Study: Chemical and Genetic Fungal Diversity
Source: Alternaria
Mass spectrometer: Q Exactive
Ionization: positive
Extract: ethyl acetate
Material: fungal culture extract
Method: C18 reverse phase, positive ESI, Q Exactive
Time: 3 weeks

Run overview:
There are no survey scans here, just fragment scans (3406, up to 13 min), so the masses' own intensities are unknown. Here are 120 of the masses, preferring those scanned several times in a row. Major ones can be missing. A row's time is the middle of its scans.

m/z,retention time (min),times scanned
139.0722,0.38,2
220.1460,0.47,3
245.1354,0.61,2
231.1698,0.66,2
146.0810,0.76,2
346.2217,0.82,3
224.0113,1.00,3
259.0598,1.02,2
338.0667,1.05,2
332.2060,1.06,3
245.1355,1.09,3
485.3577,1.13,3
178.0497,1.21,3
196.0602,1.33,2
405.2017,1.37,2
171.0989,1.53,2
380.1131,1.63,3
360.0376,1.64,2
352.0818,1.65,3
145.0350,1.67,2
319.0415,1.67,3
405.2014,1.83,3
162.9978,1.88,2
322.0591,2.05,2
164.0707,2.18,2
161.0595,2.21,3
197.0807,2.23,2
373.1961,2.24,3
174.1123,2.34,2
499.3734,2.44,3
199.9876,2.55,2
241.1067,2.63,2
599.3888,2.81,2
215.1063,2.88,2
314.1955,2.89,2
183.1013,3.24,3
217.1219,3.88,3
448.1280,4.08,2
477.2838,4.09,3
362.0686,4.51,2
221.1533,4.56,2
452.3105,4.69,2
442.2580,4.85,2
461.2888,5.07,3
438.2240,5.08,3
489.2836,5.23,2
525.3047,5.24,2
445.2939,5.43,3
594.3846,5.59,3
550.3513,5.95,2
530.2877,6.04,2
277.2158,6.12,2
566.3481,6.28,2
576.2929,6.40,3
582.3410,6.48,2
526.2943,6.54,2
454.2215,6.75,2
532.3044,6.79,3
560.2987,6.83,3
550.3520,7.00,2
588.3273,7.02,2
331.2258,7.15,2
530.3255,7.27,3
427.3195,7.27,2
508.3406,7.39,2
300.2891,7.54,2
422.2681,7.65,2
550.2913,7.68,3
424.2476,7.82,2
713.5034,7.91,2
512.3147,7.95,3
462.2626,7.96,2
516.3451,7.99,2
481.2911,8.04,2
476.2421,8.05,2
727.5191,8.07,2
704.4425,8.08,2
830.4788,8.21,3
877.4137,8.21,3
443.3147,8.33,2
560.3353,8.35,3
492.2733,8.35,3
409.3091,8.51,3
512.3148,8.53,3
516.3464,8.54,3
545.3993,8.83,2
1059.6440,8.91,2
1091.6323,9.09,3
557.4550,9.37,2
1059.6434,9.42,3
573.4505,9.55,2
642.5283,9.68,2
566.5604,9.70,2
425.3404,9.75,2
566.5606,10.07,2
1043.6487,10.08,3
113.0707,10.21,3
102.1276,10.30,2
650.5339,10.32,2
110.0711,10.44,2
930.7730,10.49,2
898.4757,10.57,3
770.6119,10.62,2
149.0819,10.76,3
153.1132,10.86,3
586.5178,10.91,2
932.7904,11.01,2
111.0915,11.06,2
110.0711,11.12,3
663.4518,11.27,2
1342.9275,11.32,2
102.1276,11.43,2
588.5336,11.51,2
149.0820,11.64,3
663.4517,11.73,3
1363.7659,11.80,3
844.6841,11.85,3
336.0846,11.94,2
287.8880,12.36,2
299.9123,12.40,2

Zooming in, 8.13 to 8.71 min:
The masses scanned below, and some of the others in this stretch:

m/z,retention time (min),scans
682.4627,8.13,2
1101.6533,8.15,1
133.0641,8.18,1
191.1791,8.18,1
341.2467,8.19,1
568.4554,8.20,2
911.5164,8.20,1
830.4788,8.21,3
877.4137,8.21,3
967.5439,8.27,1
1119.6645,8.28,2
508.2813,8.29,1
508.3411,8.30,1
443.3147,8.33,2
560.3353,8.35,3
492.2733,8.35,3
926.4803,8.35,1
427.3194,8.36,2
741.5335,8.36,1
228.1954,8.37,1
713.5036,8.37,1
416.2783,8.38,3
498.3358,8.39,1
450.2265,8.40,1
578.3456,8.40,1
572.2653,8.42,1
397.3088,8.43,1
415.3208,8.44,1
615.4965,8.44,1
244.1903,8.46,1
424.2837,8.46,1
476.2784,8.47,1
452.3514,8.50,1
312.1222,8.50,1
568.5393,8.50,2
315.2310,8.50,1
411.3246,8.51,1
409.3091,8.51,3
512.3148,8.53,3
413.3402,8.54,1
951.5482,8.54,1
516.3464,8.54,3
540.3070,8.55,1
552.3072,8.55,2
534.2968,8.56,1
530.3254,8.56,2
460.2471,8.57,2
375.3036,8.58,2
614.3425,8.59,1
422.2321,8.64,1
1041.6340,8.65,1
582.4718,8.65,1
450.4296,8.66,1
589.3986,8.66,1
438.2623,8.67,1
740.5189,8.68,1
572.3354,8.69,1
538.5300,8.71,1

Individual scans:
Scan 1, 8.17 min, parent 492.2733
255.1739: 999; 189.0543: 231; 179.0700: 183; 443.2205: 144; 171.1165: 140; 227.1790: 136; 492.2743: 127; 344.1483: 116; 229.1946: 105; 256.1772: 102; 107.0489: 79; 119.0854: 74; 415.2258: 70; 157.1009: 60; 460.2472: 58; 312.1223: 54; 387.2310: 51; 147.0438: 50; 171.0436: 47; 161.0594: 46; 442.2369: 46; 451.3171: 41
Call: Best ion formula, uncertain: C30H38NO5+. Confidence 0.59.
Peaks:
m/z 107.0489 C7H7O+
m/z 119.0854 C9H11+
m/z 147.0438 C9H7O2+
m/z 157.1009 C12H13+
m/z 161.0594 C10H9O2+
m/z 171.0436 C11H7O2+
m/z 171.1165 C13H15+
m/z 179.0700 C10H11O3+
m/z 189.0543 C11H9O3+
m/z 227.1790 C17H23+
m/z 229.1946 C17H25+
m/z 255.1739 C18H23O+
m/z 312.1223 C18H18NO4+
m/z 344.1483 C19H22NO5+
m/z 387.2310 C27H31O2+
m/z 415.2258 C28H31O3+
m/z 442.2369 C29H32NO3+
m/z 443.2205 C29H31O4+
m/z 460.2472 C29H34NO4+
m/z 492.2743 precursor

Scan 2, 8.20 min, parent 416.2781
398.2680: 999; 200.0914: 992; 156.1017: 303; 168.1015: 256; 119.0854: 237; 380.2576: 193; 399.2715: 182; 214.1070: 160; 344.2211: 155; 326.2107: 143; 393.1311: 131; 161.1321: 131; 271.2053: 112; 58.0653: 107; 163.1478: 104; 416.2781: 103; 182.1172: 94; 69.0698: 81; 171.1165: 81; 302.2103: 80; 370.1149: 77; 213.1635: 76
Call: Level 3: related to the [M+H]+ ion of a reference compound, CCC(C)c1c(O)c(C(=O)C2C3C(C)CC(C)CC3C=CC2C2(C)OC2C)c(O)n1C, with -CH2 (-14.0157 Da). So [M+H]+ of C25H37NO4. Likely change: one CH2 fewer (demethylated form or lower homolog). The scaffold is a hypothesis.
Peaks:
m/z 69.0698 C5H9+
m/z 119.0854 C9H11+
m/z 156.1017 C8H14NO2+
m/z 161.1321 C12H17+
m/z 163.1478 C12H19+
m/z 168.1015 C9H14NO2+
m/z 171.1165 C13H15+
m/z 182.1172 C10H16NO2+
m/z 200.0914 C9H14NO4+
m/z 213.1635 C16H21+
m/z 214.1070 C10H16NO4+
m/z 302.2103 C19H28NO2+
m/z 326.2107 C21H28NO2+
m/z 344.2211 C21H30NO3+
m/z 380.2576 C25H34NO2+
m/z 398.2680 C25H36NO3+
m/z 416.2781 precursor

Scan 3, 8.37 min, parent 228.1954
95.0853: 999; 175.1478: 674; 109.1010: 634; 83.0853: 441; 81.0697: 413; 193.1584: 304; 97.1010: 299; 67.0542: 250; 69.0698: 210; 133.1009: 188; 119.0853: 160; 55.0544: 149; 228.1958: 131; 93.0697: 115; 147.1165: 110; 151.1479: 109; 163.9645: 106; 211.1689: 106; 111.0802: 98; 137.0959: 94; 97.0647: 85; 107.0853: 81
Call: Ion formula C13H26NO2+; adduct and structure open. Confidence 1.00.
Peaks:
m/z 55.0544 C4H7+
m/z 67.0542 C5H7+
m/z 69.0698 C5H9+
m/z 81.0697 C6H9+
m/z 83.0853 C6H11+
m/z 93.0697 C7H9+
m/z 95.0853 C7H11+
m/z 97.0647 C6H9O+
m/z 97.1010 C7H13+
m/z 107.0853 C8H11+
m/z 109.1010 C8H13+
m/z 111.0802 C7H11O+
m/z 119.0853 C9H11+
m/z 133.1009 C10H13+
m/z 147.1165 C11H15+
m/z 151.1479 C11H19+
m/z 175.1478 C13H19+
m/z 193.1584 C13H21O+
m/z 211.1689 C13H23O2+
m/z 228.1958 precursor

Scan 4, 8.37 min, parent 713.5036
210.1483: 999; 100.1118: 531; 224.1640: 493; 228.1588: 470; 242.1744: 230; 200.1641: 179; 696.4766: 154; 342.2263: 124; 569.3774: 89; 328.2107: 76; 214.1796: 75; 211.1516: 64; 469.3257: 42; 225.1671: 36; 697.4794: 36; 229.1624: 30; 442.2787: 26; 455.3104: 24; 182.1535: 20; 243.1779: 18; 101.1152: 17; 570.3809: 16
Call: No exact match. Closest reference: a known compound, CCC(C)C1C(=O)OC(C(C)C)C(=O)N(C)C(C(C)C)C(=O)OC(C(C)C)C(=O)N(C)C(C(C)C)C(=O)OC(CC(C)C)C(=O)N1C ([M+NH4]+ 685.4746), shifted by +28.0313 (+C2H4). So [M+NH4]+ of C37H65N3O9. The link is tentative.
Peaks:
m/z 100.1118 C6H14N+
m/z 182.1535 C11H20NO+
m/z 200.1641 C11H22NO2+
m/z 210.1483 C12H20NO2+
m/z 214.1796 C12H24NO2+
m/z 224.1640 C13H22NO2+
m/z 228.1588 C12H22NO3+
m/z 242.1744 C13H24NO3+
m/z 328.2107 C17H30NO5+
m/z 455.3104 C24H43N2O6+
m/z 469.3257 C25H45N2O6+
m/z 569.3774 C30H53N2O8+
m/z 696.4766 C37H66N3O9+

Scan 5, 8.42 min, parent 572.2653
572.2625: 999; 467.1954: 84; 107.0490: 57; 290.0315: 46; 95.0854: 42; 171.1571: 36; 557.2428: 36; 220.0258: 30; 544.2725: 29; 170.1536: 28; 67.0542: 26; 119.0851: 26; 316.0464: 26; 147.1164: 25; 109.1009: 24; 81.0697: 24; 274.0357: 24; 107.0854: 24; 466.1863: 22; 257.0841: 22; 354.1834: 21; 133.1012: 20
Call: By mass alone: 170.1536 C10H20NO+, 147.1164 C11H15+, 133.1012 C10H13+, 119.0851 C9H11+, 109.1009 C8H13+, 107.0854 C8H11+, 107.0490 C7H7O+, 95.0854 C7H11+, 81.0697 C6H9+, 67.0542 C5H7+. Formula: undetermined. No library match.

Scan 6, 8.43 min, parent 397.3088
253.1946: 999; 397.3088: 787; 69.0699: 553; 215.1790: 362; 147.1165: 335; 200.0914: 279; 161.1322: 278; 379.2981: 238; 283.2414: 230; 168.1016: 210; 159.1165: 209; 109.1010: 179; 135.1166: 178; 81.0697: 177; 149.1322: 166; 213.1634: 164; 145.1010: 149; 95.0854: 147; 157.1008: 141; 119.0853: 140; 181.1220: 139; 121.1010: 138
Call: Ion formula C27H41O2+; adduct and structure open. Confidence 1.00.
Peaks:
m/z 69.0699 C5H9+
m/z 81.0697 C6H9+
m/z 95.0854 C7H11+
m/z 109.1010 C8H13+
m/z 119.0853 C9H11+
m/z 135.1166 C10H15+
m/z 145.1010 C11H13+
m/z 147.1165 C11H15+
m/z 149.1322 C11H17+
m/z 157.1008 C12H13+
m/z 159.1165 C12H15+
m/z 161.1322 C12H17+
m/z 181.1220 C11H17O2+
m/z 213.1634 C16H21+
m/z 215.1790 C16H23+
m/z 253.1946 C19H25+
m/z 283.2414 C21H31+
m/z 379.2981 C27H39O+
m/z 397.3088 precursor

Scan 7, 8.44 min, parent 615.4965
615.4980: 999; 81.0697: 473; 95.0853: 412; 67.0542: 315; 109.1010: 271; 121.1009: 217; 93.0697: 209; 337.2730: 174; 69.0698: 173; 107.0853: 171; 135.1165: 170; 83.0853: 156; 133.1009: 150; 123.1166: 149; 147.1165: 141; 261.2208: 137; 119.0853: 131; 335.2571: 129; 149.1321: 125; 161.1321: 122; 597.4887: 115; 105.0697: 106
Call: Ion formula C39H67O5+; adduct and structure open. Confidence 0.99. Likely class: Glycerolipids.
Peaks:
m/z 67.0542 C5H7+
m/z 69.0698 C5H9+
m/z 81.0697 C6H9+
m/z 83.0853 C6H11+
m/z 93.0697 C7H9+
m/z 95.0853 C7H11+
m/z 105.0697 C8H9+
m/z 107.0853 C8H11+
m/z 109.1010 C8H13+
m/z 119.0853 C9H11+
m/z 123.1166 C9H15+
m/z 133.1009 C10H13+
m/z 135.1165 C10H15+
m/z 147.1165 C11H15+
m/z 149.1321 C11H17+
m/z 161.1321 C12H17+
m/z 261.2208 C18H29O+
m/z 335.2571 C21H35O3+
m/z 337.2730 C21H37O3+
m/z 597.4887 C39H65O4+
m/z 615.4980 precursor

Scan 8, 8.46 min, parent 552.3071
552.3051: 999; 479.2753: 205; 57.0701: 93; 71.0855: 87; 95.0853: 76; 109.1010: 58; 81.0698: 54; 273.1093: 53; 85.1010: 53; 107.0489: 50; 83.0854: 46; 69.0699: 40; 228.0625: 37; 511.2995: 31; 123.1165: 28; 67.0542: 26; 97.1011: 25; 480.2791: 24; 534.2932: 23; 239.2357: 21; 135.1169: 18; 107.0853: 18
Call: Best ion formula, uncertain: C34H43NNaO4+. Another ion of the same compound would help confirm this. Confidence 0.85.
Peaks:
m/z 57.0701 C4H9+
m/z 67.0542 C5H7+
m/z 69.0699 C5H9+
m/z 71.0855 C5H11+
m/z 81.0698 C6H9+
m/z 83.0854 C6H11+
m/z 85.1010 C6H13+
m/z 95.0853 C7H11+
m/z 97.1011 C7H13+
m/z 107.0489 C7H7O+
m/z 107.0853 C8H11+
m/z 109.1010 C8H13+
m/z 123.1165 C9H15+
m/z 135.1169 C10H15+
m/z 228.0625 C11H11NNaO3+
m/z 239.2357 C16H31O+
m/z 273.1093 C14H18NaO4+
m/z 552.3051 precursor

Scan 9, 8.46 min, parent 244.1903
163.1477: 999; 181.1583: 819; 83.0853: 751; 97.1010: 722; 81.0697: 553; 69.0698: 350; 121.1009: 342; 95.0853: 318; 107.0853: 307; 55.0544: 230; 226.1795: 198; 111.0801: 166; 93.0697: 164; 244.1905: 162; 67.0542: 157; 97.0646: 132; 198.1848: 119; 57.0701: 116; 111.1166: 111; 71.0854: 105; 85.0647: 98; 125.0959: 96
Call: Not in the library, but it fragments like Brassylic acid (O=C(O)CCCCCCCCCCCC(=O)O) offset by -0.9840 = +HN -O. Formula C13H25NO3, [M+H]+. Reads as O replaced by NH (such as acid to amide). The formula is firmer than the structure.
Peaks:
m/z 55.0544 C4H7+
m/z 57.0701 C4H9+
m/z 67.0542 C5H7+
m/z 69.0698 C5H9+
m/z 71.0854 C5H11+
m/z 81.0697 C6H9+
m/z 83.0853 C6H11+
m/z 85.0647 C5H9O+
m/z 93.0697 C7H9+
m/z 95.0853 C7H11+
m/z 97.0646 C6H9O+
m/z 97.1010 C7H13+
m/z 107.0853 C8H11+
m/z 111.0801 C7H11O+
m/z 125.0959 C8H13O+
m/z 163.1477 C12H19+
m/z 181.1583 C12H21O+
m/z 198.1848 C12H24NO+
m/z 226.1795 C13H24NO2+
m/z 244.1905 precursor

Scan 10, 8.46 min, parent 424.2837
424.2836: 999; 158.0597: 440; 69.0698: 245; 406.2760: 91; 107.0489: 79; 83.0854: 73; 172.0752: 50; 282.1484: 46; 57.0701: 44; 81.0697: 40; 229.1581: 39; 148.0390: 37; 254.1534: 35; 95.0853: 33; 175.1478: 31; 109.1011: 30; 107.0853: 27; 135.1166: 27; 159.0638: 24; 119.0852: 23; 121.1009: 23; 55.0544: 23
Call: Ion formula C27H38NO3+; adduct and structure open. Confidence 0.98.
Peaks:
m/z 55.0544 C4H7+
m/z 57.0701 C4H9+
m/z 69.0698 C5H9+
m/z 81.0697 C6H9+
m/z 83.0854 C6H11+
m/z 95.0853 C7H11+
m/z 107.0489 C7H7O+
m/z 107.0853 C8H11+
m/z 109.1011 C8H13+
m/z 119.0852 C9H11+
m/z 135.1166 C10H15+
m/z 148.0390 C8H6NO2+
m/z 158.0597 C10H8NO+
m/z 172.0752 C11H10NO+
m/z 175.1478 C13H19+
m/z 229.1581 C16H21O+
m/z 254.1534 C17H20NO+
m/z 282.1484 C18H20NO2+
m/z 424.2836 precursor

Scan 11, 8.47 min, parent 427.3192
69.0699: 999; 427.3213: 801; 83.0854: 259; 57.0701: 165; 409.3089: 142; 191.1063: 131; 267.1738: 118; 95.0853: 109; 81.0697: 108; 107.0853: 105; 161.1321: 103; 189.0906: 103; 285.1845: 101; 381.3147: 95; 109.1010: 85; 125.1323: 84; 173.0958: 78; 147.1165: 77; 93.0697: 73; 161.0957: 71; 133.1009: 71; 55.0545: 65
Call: Level 3: related to the [M+H]+ ion of Ergosterol peroxide, CC(C)C(C)C=CC(C)C1CCC2C1(C)CCC1C23C=CC2(CC(O)CCC12C)OO3, with -H2 (-2.0157 Da). Ion C28H43O3+, neutral C28H42O3. The formula is firmer than the structure.
Peaks:
m/z 55.0545 C4H7+
m/z 57.0701 C4H9+
m/z 69.0699 C5H9+
m/z 81.0697 C6H9+
m/z 83.0854 C6H11+
m/z 93.0697 C7H9+
m/z 95.0853 C7H11+
m/z 107.0853 C8H11+
m/z 109.1010 C8H13+
m/z 133.1009 C10H13+
m/z 147.1165 C11H15+
m/z 161.0957 C11H13O+
m/z 161.1321 C12H17+
m/z 173.0958 C12H13O+
m/z 189.0906 C12H13O2+
m/z 191.1063 C12H15O2+
m/z 267.1738 C19H23O+
m/z 409.3089 C28H41O2+
m/z 427.3213 precursor

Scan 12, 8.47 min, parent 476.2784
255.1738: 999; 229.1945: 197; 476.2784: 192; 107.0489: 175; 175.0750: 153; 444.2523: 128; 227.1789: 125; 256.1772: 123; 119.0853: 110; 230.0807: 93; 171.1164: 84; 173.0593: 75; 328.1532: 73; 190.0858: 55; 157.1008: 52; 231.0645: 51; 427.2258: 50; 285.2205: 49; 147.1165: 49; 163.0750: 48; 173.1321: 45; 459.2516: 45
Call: Best ion formula, uncertain: C30H38NO4+. Confidence 0.86.
Peaks:
m/z 107.0489 C7H7O+
m/z 119.0853 C9H11+
m/z 147.1165 C11H15+
m/z 157.1008 C12H13+
m/z 163.0750 C10H11O2+
m/z 171.1164 C13H15+
m/z 173.0593 C11H9O2+
m/z 173.1321 C13H17+
m/z 175.0750 C11H11O2+
m/z 190.0858 C11H12NO2+
m/z 227.1789 C17H23+
m/z 229.1945 C17H25+
m/z 230.0807 C13H12NO3+
m/z 231.0645 C13H11O4+
m/z 255.1738 C18H23O+
m/z 285.2205 C20H29O+
m/z 328.1532 C19H22NO4+
m/z 427.2258 C29H31O3+
m/z 444.2523 C29H34NO3+
m/z 459.2516 C30H35O4+
m/z 476.2784 precursor
Candidates for C30H37NO4 [M+H]+, with the chance of each:
COC(=O)C1CN(Cc2ccc(OCc3ccc(OC)c(C45CC6CC(CC(C6)C4)C5)c3)cc2)C1 0.10
not listed 0.90

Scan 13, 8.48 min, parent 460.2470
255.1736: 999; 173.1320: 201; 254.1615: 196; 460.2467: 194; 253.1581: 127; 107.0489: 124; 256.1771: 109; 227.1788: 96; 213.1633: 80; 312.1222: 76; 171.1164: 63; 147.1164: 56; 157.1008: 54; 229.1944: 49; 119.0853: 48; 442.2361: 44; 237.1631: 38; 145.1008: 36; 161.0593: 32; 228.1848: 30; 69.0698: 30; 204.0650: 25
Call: Ion formula C29H34NO4+; adduct and structure open. Confidence 0.98.
Peaks:
m/z 107.0489 C7H7O+
m/z 119.0853 C9H11+
m/z 147.1164 C11H15+
m/z 157.1008 C12H13+
m/z 171.1164 C13H15+
m/z 173.1320 C13H17+
m/z 213.1633 C16H21+
m/z 227.1788 C17H23+
m/z 229.1944 C17H25+
m/z 253.1581 C18H21O+
m/z 255.1736 C18H23O+
m/z 312.1222 C18H18NO4+
m/z 442.2361 C29H32NO3+
m/z 460.2467 precursor

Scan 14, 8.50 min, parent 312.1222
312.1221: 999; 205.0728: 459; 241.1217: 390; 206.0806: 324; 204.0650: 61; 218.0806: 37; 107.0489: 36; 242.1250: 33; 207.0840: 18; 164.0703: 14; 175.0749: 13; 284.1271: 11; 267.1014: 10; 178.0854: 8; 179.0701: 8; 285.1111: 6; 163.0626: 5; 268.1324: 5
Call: Ion formula C18H18NO4+; adduct and structure open. Confidence 0.99.
Peaks:
m/z 107.0489 C7H7O+
m/z 204.0650 C11H10NO3+
m/z 205.0728 C11H11NO3+•
m/z 206.0806 C11H12NO3+
m/z 218.0806 C12H12NO3+
m/z 241.1217 C16H17O2+
m/z 312.1221 precursor

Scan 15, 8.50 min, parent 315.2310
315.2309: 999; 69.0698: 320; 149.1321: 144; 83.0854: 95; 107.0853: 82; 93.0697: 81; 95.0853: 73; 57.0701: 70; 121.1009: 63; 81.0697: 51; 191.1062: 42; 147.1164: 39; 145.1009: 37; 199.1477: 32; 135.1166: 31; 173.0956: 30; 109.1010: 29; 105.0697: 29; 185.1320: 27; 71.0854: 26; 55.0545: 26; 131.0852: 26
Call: Ion formula C21H31O2+; adduct and structure open. Confidence 1.00.
Peaks:
m/z 55.0545 C4H7+
m/z 57.0701 C4H9+
m/z 69.0698 C5H9+
m/z 71.0854 C5H11+
m/z 81.0697 C6H9+
m/z 83.0854 C6H11+
m/z 93.0697 C7H9+
m/z 95.0853 C7H11+
m/z 105.0697 C8H9+
m/z 107.0853 C8H11+
m/z 109.1010 C8H13+
m/z 131.0852 C10H11+
m/z 135.1166 C10H15+
m/z 145.1009 C11H13+
m/z 147.1164 C11H15+
m/z 149.1321 C11H17+
m/z 173.0956 C12H13O+
m/z 185.1320 C14H17+
m/z 191.1062 C12H15O2+
m/z 199.1477 C15H19+
m/z 315.2309 precursor

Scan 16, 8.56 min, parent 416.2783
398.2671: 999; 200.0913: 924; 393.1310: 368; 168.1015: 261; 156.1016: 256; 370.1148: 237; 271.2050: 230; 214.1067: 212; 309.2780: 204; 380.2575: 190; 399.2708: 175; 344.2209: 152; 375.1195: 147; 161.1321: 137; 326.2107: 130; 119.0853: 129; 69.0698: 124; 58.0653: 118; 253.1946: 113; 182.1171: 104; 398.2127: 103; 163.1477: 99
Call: C25H38NO4+; most likely C25H37NO4 as [M+H]+. No structure assigned. Confidence 0.96.
Peaks:
m/z 58.0653 C3H8N+
m/z 69.0698 C5H9+
m/z 119.0853 C9H11+
m/z 156.1016 C8H14NO2+
m/z 161.1321 C12H17+
m/z 163.1477 C12H19+
m/z 168.1015 C9H14NO2+
m/z 182.1171 C10H16NO2+
m/z 200.0913 C9H14NO4+
m/z 214.1067 C10H16NO4+
m/z 253.1946 C19H25+
m/z 271.2050 C19H27O+
m/z 326.2107 C21H28NO2+
m/z 344.2209 C21H30NO3+
m/z 380.2575 C25H34NO2+
m/z 398.2671 C25H36NO3+
Candidates for C25H37NO4 [M+H]+, with the chance of each:
CC1CC(C)C2C(C=CC(C3(C)OC3C)C2C(=O)C2=C(O)C(C(C)C)N(C)C2=O)C1 0.26
not listed 0.74

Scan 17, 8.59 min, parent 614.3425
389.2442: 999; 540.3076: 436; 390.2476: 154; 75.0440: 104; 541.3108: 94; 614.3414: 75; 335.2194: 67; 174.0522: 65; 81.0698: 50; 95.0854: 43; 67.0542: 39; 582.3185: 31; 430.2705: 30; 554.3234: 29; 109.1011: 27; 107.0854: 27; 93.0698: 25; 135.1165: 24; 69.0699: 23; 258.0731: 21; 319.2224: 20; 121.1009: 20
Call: By mass alone: 81.0698 C6H9+, 75.0440 C3H7O2+. Formula candidates: C33H48N3O8+, score 0.13. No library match.

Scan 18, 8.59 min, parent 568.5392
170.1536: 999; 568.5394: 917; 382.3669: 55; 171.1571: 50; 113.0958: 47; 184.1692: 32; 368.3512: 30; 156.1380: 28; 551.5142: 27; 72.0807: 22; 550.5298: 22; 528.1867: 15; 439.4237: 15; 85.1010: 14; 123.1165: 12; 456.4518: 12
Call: Ion C34H70N3O3+; neutral C34H69N3O3, RDBE 2; structure open.
Peaks:
m/z 113.0958 C7H13O+
m/z 170.1536 C10H20NO+
m/z 382.3669 C24H48NO2+
m/z 568.5394 precursor

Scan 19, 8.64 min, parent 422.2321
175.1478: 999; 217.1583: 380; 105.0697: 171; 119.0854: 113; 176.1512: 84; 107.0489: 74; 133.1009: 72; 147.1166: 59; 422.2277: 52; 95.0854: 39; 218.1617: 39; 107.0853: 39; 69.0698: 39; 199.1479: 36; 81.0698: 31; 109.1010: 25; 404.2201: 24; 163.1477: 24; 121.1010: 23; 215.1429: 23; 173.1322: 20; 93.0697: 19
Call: Ion formula C26H32NO4+; adduct and structure open. Confidence 0.98.
Peaks:
m/z 105.0697 C8H9+
m/z 107.0489 C7H7O+
m/z 119.0854 C9H11+
m/z 133.1009 C10H13+
m/z 147.1166 C11H15+
m/z 175.1478 C13H19+
m/z 217.1583 C15H21O+
m/z 422.2277 precursor

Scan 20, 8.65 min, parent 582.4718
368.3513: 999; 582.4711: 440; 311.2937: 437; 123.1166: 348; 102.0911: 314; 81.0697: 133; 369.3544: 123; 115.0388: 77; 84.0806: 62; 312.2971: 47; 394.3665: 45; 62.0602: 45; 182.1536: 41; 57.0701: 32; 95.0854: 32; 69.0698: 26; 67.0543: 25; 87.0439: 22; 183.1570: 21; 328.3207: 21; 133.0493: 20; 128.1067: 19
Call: Ion formula C34H64NO6+; adduct and structure open. Confidence 0.93.
Peaks:
m/z 62.0602 C2H8NO+
m/z 81.0697 C6H9+
m/z 84.0806 C5H10N+
m/z 102.0911 C5H12NO+
m/z 115.0388 C5H7O3+
m/z 123.1166 C9H15+
m/z 182.1536 C11H20NO+
m/z 311.2937 C20H39O2+
m/z 368.3513 C23H46NO2+
m/z 394.3665 C25H48NO2+
m/z 582.4711 precursor

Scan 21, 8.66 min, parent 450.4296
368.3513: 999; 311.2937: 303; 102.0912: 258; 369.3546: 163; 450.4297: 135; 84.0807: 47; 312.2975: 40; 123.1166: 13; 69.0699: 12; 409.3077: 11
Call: Ion formula C29H56NO2+; adduct and structure open. Confidence 0.97.
Peaks:
m/z 84.0807 C5H10N+
m/z 102.0912 C5H12NO+
m/z 311.2937 C20H39O2+
m/z 368.3513 C23H46NO2+
m/z 450.4297 precursor

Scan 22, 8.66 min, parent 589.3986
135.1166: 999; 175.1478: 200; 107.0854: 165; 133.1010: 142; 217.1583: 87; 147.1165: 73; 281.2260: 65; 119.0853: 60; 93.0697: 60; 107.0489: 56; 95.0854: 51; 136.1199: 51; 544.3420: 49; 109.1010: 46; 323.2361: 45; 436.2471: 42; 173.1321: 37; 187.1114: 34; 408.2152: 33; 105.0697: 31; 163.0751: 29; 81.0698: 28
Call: By mass alone: 147.1165 C11H15+, 135.1166 C10H15+, 133.1010 C10H13+, 119.0853 C9H11+, 107.0854 C8H11+, 107.0489 C7H7O+, 95.0854 C7H11+, 93.0697 C7H9+. Formula candidates: C37H53N2O4+, score 0.47. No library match.

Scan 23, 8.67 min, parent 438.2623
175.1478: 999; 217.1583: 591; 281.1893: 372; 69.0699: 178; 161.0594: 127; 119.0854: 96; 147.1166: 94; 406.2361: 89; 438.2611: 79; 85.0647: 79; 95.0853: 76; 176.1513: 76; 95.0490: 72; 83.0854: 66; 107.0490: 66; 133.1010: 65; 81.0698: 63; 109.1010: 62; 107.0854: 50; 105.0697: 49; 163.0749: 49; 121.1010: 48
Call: Formula candidates: C27H36NO4+, score 0.76. Assuming C27H36NO4+: peaks explained: 406.2361 C26H32NO3+, 281.1893 C20H25O+, 217.1583 C15H21O+, 175.1478 C13H19+, 163.0749 C10H11O2+, 161.0594 C10H9O2+, 147.1166 C11H15+, 133.1010 C10H13+, 119.0854 C9H11+, 109.1010 C8H13+, 107.0854 C8H11+, 107.0490 C7H7O+, 105.0697 C8H9+, 95.0853 C7H11+, 95.0490 C6H7O+, 85.0647 C5H9O+, 83.0854 C6H11+, 81.0698 C6H9+, 69.0699 C5H9+. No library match.

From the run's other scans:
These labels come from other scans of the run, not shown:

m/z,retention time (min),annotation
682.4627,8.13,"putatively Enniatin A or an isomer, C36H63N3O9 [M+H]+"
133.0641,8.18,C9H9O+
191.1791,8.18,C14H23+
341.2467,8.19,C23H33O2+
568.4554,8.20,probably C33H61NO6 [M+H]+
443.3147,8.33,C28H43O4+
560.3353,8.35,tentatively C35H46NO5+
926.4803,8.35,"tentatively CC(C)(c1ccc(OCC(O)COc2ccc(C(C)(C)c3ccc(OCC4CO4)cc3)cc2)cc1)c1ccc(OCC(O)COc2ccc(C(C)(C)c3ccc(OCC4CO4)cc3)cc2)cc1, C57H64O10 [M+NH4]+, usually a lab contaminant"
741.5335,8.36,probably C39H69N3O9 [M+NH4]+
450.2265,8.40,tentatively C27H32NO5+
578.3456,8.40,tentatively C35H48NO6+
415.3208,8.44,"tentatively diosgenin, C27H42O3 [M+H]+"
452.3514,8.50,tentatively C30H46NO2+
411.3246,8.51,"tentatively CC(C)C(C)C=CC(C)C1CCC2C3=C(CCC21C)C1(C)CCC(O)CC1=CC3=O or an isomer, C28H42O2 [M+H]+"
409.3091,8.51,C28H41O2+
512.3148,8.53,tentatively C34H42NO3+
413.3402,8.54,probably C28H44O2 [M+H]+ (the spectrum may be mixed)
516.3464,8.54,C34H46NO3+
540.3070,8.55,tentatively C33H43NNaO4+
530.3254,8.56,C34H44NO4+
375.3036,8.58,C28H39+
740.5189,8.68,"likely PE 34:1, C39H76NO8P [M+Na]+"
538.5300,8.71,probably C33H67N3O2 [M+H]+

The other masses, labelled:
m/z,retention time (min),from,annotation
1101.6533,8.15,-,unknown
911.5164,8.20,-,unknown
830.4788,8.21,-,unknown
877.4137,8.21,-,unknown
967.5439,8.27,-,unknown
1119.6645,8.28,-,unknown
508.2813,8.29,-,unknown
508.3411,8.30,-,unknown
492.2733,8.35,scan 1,tentatively C30H38NO5+
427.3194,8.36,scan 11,probably C28H42O3 [M+H]+
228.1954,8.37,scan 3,C13H26NO2+
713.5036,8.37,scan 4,probably C37H65N3O9 [M+NH4]+
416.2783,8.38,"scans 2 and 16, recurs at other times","probably C25H37NO4 [M+H]+ (perhaps background, or a peak's tail)"
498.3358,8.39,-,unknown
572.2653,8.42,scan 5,unknown
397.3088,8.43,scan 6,C27H41O2+
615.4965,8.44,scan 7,C39H67O5+
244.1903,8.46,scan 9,probably C13H25NO3 [M+H]+
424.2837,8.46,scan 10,C27H38NO3+
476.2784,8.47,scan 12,tentatively C30H38NO4+
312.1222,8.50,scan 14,C18H18NO4+
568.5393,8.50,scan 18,C34H70N3O3+
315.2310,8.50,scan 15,C21H31O2+
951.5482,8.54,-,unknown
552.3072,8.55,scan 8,tentatively C34H43NNaO4+
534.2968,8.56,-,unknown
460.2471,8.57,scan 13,C29H34NO4+
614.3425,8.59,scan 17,unknown
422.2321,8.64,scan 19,C26H32NO4+
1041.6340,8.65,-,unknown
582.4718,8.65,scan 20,C34H64NO6+
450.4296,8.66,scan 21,C29H56NO2+
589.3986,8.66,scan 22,unknown
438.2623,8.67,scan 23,unknown
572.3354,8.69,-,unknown